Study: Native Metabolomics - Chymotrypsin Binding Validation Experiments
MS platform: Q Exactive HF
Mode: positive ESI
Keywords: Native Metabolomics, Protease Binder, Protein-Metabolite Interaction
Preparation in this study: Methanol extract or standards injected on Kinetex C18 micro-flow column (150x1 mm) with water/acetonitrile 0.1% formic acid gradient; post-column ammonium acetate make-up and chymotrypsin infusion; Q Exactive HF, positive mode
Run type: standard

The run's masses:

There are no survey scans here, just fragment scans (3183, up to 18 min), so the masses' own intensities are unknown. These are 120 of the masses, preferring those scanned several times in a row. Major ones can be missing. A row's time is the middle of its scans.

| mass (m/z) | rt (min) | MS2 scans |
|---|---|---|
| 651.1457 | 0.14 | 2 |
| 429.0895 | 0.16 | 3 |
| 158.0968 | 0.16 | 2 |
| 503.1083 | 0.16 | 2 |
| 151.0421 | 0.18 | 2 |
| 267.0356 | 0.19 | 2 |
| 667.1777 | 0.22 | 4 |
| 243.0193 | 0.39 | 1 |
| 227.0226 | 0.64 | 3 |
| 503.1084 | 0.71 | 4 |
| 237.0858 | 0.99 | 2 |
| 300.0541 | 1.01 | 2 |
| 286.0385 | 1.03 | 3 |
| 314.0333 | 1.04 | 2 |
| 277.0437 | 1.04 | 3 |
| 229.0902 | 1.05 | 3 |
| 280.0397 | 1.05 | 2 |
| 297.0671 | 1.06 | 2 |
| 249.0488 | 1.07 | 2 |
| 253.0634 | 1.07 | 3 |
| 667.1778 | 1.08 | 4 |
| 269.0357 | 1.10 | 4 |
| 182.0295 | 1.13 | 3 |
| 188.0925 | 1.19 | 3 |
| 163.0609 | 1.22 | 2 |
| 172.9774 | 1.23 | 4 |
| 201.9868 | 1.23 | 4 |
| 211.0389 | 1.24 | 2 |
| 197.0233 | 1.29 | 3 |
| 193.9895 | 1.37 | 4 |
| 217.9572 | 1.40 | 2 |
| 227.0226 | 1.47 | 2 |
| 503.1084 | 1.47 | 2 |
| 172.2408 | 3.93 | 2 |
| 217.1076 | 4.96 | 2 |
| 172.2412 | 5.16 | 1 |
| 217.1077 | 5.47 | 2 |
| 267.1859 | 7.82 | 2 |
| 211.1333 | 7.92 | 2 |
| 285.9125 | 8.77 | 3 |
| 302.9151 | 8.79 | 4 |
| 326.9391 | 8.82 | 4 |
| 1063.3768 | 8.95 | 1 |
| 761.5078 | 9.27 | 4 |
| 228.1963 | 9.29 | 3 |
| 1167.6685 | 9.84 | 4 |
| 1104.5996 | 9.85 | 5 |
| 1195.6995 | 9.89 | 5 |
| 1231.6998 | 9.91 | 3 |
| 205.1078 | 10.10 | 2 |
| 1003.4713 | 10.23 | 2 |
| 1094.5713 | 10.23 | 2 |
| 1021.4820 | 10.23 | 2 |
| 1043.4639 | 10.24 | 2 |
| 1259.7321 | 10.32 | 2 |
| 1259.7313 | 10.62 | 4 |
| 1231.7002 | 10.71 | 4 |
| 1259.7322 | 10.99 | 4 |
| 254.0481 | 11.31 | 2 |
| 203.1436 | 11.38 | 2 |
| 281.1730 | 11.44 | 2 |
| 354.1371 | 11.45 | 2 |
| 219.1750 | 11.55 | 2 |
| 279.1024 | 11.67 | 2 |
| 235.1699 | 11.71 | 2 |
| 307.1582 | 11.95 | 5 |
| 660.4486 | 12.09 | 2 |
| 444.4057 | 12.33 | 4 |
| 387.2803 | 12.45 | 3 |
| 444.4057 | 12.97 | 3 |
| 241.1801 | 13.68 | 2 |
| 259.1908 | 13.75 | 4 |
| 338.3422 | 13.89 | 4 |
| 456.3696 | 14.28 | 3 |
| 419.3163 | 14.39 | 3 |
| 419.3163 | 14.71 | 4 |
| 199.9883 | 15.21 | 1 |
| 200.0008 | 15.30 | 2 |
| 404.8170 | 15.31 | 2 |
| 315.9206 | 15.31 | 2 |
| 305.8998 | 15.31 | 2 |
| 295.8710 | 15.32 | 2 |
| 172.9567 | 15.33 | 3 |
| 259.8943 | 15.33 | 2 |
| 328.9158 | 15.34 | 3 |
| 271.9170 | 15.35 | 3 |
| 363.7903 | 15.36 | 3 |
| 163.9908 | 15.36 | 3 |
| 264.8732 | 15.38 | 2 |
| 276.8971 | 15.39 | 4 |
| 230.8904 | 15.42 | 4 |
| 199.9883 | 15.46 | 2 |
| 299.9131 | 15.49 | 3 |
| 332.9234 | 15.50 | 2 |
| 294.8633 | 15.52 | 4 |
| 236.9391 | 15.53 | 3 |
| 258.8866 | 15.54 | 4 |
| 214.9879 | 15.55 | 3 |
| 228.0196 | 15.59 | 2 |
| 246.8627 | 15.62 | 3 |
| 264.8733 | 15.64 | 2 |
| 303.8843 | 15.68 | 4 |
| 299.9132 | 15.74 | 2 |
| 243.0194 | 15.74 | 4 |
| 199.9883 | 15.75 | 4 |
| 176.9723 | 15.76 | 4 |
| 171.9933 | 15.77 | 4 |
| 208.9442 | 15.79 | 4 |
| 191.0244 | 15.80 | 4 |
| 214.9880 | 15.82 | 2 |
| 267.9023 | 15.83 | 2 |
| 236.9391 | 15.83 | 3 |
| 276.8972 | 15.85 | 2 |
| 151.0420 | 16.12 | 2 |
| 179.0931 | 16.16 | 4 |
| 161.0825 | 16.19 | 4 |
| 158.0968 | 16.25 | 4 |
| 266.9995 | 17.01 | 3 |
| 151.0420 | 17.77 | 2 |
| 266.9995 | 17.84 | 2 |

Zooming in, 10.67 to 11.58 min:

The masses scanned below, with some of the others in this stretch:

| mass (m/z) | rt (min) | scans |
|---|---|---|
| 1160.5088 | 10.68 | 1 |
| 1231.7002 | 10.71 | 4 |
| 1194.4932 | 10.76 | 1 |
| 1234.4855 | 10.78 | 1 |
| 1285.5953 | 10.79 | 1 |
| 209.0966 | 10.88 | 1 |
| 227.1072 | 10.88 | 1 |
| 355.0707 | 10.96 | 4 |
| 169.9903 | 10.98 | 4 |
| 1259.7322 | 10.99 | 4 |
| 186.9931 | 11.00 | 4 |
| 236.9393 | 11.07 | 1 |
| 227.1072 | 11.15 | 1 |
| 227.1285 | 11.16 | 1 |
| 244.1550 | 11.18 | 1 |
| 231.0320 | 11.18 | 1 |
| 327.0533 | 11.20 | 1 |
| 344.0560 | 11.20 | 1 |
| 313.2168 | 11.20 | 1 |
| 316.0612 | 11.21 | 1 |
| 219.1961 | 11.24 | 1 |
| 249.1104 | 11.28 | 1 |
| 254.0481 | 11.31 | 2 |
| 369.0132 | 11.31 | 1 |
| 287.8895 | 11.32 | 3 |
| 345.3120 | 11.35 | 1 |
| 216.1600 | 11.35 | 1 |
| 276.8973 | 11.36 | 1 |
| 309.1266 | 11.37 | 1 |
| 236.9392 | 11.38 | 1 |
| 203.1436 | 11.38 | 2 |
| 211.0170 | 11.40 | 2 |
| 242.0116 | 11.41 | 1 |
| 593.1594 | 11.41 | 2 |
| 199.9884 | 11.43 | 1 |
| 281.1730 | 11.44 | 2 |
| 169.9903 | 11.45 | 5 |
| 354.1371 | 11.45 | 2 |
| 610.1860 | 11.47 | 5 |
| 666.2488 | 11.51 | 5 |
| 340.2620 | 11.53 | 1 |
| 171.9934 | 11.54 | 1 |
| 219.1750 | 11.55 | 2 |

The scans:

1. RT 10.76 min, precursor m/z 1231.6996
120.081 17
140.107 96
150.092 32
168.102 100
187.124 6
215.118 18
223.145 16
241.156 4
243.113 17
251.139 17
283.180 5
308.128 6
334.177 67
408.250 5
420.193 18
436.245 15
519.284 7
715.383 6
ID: No confident match or formula.

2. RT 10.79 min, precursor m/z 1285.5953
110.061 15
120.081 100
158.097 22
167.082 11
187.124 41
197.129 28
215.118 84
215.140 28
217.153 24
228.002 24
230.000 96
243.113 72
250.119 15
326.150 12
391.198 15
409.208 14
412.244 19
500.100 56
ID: No annotation.

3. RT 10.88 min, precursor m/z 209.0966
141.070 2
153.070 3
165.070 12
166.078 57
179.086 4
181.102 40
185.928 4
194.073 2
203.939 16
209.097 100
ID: Composition C15H13O+; not identified further. (p = 1.00).
Assigned peaks: 209.097 precursor; 181.102 C14H13+ (loss of CO); 179.086 C14H11+ (loss of CH2O); 166.078 C13H10+•; 165.070 C13H9+ (loss of C2H4O); 153.070 C12H9+ (loss of C3H4O)

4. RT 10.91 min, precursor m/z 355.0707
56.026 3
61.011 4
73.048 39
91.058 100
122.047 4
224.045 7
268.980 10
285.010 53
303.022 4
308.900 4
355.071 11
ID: Reads as siloxane background ion. (p = 0.95)

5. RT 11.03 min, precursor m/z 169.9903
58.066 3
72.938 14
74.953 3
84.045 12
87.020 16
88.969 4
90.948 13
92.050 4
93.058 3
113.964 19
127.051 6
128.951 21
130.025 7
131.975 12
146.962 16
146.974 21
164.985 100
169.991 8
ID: Reads as inorganic or metal-containing ion. (p = 0.80)

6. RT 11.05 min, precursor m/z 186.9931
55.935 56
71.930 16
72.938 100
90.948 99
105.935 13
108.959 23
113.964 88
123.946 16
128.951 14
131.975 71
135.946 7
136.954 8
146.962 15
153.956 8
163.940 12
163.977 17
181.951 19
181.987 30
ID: Reads as inorganic or metal-containing ion. (p = 0.80)

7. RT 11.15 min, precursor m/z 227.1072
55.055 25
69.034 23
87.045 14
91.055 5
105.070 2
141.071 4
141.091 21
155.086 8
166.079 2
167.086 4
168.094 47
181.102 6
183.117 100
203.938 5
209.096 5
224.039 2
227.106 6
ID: Composition C15H15O2+; not identified further. (p = 1.00).
Assigned peaks: 227.106 precursor; 209.096 C15H13O+ (loss of H2O); 183.117 C14H15+ (loss of CO2); 181.102 C14H13+ (loss of CH2O2); 168.094 C13H12+•; 167.086 C13H11+ (loss of C2H4O2); 155.086 C12H11+ (loss of C3H4O2); 91.055 C7H7+ (loss of C8H8O2); 87.045 C4H7O2+ (loss of C11H8); 69.034 C4H5O+ (loss of C11H10O); 55.055 C4H7+ (loss of C11H8O2)

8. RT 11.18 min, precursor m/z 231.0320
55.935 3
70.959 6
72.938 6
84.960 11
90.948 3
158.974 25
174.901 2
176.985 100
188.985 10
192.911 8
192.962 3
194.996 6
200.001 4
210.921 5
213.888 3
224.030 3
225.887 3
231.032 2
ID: Reads as inorganic or metal-containing ion. (p = 0.65)

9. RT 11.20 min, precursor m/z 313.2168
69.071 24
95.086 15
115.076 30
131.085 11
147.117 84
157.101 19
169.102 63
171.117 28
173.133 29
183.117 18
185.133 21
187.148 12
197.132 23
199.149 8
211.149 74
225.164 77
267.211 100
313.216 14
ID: Composition C21H29O2+; not identified further. (p = 1.00). Class: Prenol lipids.
Assigned peaks: 313.216 precursor; 267.211 C20H27+ (loss of CH2O2); 225.164 C17H21+ (loss of C4H8O2); 211.149 C16H19+ (loss of C5H10O2); 199.149 C15H19+ (loss of C6H10O2); 197.132 C15H17+ (loss of C6H12O2); 187.148 C14H19+ (loss of C7H10O2); 185.133 C14H17+ (loss of C7H12O2); 183.117 C14H15+ (loss of C7H14O2); 173.133 C13H17+ (loss of C8H12O2); 171.117 C13H15+ (loss of C8H14O2); 169.102 C13H13+ (loss of C8H16O2); 157.101 C12H13+ (loss of C9H16O2); 147.117 C11H15+ (loss of C10H14O2); 131.085 C10H11+ (loss of C11H18O2); 115.076 C6H11O2+ (loss of C15H18); 95.086 C7H11+; 69.071 C5H9+

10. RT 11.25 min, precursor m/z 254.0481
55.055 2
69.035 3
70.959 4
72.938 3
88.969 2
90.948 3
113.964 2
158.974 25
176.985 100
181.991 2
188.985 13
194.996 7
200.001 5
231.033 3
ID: Reads as inorganic or metal-containing ion. (p = 0.80)

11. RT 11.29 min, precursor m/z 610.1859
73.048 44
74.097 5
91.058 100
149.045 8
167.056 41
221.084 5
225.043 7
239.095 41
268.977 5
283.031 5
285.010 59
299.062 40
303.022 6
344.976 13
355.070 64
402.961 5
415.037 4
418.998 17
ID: Reads as siloxane background ion. (p = 0.95)

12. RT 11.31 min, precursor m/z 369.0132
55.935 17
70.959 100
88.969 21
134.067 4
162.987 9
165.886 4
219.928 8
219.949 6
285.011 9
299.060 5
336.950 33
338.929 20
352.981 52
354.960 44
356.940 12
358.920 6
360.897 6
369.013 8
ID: Reads as inorganic or metal-containing ion. (p = 0.80)

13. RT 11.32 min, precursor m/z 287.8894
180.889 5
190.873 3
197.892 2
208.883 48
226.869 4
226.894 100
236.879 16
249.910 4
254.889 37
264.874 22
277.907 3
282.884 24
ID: Reads as inorganic or metal-containing ion. (p = 0.80)

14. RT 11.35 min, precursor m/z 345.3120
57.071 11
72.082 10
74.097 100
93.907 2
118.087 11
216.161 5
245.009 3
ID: No annotation.

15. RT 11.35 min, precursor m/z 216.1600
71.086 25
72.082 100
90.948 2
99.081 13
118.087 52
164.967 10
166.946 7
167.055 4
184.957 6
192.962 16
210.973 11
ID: Likely formula C11H21NO3 ([M+H]+, ion C11H22NO3+). (p = 0.96). Class: Carboxylic acids and derivatives.
Assigned peaks: 118.087 C5H12NO2+ (loss of C6H10O); 99.081 C6H11O+ (loss of C5H11NO2); 72.082 C4H10N+ (loss of C7H12O3); 71.086 C5H11+ (loss of C6H11NO3)

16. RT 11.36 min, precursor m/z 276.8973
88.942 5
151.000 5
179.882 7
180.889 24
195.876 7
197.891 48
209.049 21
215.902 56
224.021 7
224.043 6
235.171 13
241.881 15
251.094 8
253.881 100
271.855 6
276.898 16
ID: Reads as inorganic or metal-containing ion. (p = 0.80)

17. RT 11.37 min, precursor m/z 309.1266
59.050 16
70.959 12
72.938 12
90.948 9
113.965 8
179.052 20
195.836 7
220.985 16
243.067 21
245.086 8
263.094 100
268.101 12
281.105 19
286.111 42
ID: Probably not a sample metabolite as such: iron adduct ion, FeC14H25N2O2+. (p = 0.58)

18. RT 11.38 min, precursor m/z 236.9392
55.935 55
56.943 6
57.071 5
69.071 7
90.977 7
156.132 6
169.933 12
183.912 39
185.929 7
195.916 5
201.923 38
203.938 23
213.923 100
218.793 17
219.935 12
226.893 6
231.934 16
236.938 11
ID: Reads as inorganic or metal-containing ion. (p = 0.80)

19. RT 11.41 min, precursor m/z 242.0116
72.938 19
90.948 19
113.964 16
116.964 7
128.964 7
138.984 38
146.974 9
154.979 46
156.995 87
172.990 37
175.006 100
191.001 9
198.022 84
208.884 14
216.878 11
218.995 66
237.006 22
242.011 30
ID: Probably not a sample metabolite as such: iron adduct ion, FeC8H12NO4+. (p = 0.91)

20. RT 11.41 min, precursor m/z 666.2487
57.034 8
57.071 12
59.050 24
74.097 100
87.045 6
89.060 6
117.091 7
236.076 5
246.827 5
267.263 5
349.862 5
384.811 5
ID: Tentative formulas, best first: C24H44NO20+ 0.17.

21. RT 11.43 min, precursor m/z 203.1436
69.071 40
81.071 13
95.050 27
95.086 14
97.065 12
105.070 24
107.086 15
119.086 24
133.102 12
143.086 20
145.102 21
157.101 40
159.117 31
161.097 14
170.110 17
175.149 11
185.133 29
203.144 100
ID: Composition C14H19O+; not identified further. (p = 1.00).
Assigned peaks: 203.144 precursor; 185.133 C14H17+ (loss of H2O); 175.149 C13H19+ (loss of CO); 170.110 C13H14+•; 161.097 C11H13O+ (loss of C3H6); 159.117 C12H15+ (loss of C2H4O); 157.101 C12H13+ (loss of C2H6O); 145.102 C11H13+ (loss of C3H6O); 143.086 C11H11+ (loss of C3H8O); 133.102 C10H13+ (loss of C4H6O); 119.086 C9H11+ (loss of C5H8O); 107.086 C8H11+ (loss of C6H8O); 105.070 C8H9+ (loss of C6H10O); 97.065 C6H9O+ (loss of C8H10); 95.086 C7H11+ (loss of C7H8O); 95.050 C6H7O+ (loss of C8H12); 81.071 C6H9+ (loss of C8H10O); 69.071 C5H9+ (loss of C9H10O)

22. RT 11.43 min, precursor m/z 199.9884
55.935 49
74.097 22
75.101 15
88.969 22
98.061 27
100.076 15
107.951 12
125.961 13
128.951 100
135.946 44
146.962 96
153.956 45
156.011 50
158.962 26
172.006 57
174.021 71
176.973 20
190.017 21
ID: Probably not a sample metabolite as such: iron adduct ion, FeC5H8N2O3+. (p = 0.95)

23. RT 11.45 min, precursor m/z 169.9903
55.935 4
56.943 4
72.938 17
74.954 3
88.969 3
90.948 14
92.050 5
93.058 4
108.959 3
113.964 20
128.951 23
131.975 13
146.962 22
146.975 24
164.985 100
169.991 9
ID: Reads as inorganic or metal-containing ion. (p = 0.80)

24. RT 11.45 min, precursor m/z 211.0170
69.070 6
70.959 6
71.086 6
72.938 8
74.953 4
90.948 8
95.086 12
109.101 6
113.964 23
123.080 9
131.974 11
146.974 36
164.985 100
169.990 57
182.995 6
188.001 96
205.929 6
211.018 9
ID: Reads as inorganic or metal-containing ion. (p = 0.80)

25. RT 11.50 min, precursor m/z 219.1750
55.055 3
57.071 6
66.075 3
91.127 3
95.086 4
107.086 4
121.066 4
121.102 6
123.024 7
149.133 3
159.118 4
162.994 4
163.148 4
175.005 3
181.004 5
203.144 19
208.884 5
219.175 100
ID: Composition C15H23O+; not identified further. (p = 0.98).
Assigned peaks: 219.175 precursor; 203.144 C14H19O+ (loss of CH4); 163.148 C12H19+ (loss of C3H4O); 159.118 C12H15+ (loss of C3H8O); 149.133 C11H17+ (loss of C4H6O); 121.102 C9H13+ (loss of C6H10O); 121.066 C8H9O+ (loss of C7H14); 107.086 C8H11+ (loss of C7H12O); 95.086 C7H11+ (loss of C8H12O); 57.071 C4H9+ (loss of C11H14O); 55.055 C4H7+ (loss of C11H16O)
Possible structures for C15H22O [M+H]+ (probability): beta-Sinensal, C=CC(=C)CCC=C(C)CCC=C(C)C=O (0.28); other (0.72)

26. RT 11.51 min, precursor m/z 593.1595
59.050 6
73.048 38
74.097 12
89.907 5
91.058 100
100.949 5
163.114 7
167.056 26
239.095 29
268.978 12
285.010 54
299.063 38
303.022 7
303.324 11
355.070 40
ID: Reads as siloxane background ion. (p = 0.95)

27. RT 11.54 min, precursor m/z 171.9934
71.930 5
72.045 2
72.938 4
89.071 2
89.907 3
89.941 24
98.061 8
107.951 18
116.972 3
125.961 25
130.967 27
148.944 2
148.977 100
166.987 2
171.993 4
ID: Reads as inorganic or metal-containing ion. (p = 0.80)

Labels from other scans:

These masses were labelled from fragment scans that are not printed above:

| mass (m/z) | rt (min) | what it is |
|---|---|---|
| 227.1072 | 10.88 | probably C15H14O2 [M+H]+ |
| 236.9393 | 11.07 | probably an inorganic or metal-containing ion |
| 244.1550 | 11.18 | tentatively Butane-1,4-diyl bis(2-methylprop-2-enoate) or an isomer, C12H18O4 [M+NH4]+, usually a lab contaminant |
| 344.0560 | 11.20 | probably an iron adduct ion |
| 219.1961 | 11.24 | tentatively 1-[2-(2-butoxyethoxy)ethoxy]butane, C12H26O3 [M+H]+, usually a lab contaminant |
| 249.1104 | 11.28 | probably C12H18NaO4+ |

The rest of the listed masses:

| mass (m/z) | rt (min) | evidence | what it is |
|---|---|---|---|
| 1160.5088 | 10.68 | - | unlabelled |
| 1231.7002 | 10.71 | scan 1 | unlabelled |
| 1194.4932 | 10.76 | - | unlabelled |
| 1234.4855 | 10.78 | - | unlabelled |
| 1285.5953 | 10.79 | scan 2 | unlabelled |
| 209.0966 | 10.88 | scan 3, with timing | probably [M+H-H2O]+ of the molecule that gives 227.1072 (C15H14O2) |
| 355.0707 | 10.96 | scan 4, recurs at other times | probably a siloxane background ion (perhaps background, or a peak's tail) |
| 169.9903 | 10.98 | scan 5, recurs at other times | probably an inorganic or metal-containing ion (perhaps background, or a peak's tail) |
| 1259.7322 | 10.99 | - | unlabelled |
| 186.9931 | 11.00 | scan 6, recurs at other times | probably an inorganic or metal-containing ion (perhaps background, or a peak's tail) |
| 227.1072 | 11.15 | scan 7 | C15H15O2+ |
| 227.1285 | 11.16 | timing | probably [M+H]+ of the molecule that gives 244.1550 (tentatively Butane-1,4-diyl bis(2-methylprop-2-enoate) or an isomer), usually a lab contaminant |
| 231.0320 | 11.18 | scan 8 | probably an inorganic or metal-containing ion |
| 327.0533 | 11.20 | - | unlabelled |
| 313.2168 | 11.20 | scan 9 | C21H29O2+ |
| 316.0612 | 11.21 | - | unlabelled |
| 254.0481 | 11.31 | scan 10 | probably an inorganic or metal-containing ion |
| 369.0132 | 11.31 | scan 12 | probably an inorganic or metal-containing ion |
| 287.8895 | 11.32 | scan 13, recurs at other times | probably an inorganic or metal-containing ion (perhaps background, or a peak's tail) |
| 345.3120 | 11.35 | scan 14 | unlabelled |
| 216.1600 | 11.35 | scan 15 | probably C11H21NO3 [M+H]+ |
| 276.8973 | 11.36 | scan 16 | probably an inorganic or metal-containing ion |
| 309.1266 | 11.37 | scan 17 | probably an iron adduct ion |
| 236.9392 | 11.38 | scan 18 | probably an inorganic or metal-containing ion |
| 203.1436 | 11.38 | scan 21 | C14H19O+ |
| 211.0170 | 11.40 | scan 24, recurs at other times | probably an inorganic or metal-containing ion (perhaps background, or a peak's tail) |
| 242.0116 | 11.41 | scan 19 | probably an iron adduct ion |
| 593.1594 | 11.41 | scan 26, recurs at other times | probably a siloxane background ion (perhaps background, or a peak's tail) |
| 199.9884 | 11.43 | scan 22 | probably an iron adduct ion |
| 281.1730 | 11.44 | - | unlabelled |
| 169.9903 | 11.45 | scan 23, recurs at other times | probably an inorganic or metal-containing ion (perhaps background, or a peak's tail) |
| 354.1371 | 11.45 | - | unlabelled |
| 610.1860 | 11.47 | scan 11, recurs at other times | probably a siloxane background ion (perhaps background, or a peak's tail) |
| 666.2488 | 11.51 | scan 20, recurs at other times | unlabelled (perhaps background, or a peak's tail) |
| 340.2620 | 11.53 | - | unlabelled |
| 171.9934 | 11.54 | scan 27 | probably an inorganic or metal-containing ion |
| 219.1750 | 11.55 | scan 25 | C15H23O+ |

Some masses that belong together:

- At 10.88 min, 2 masses probably come from one molecule, C15H14O2: 227.1072 [M+H]+ and 209.0966 [M+H-H2O]+.
- At 11.18 min, 2 masses probably come from one molecule, tentatively Butane-1,4-diyl bis(2-methylprop-2-enoate) or an isomer (C12H18O4), usually a lab contaminant: 244.1550 [M+NH4]+ and 227.1285 [M+H]+.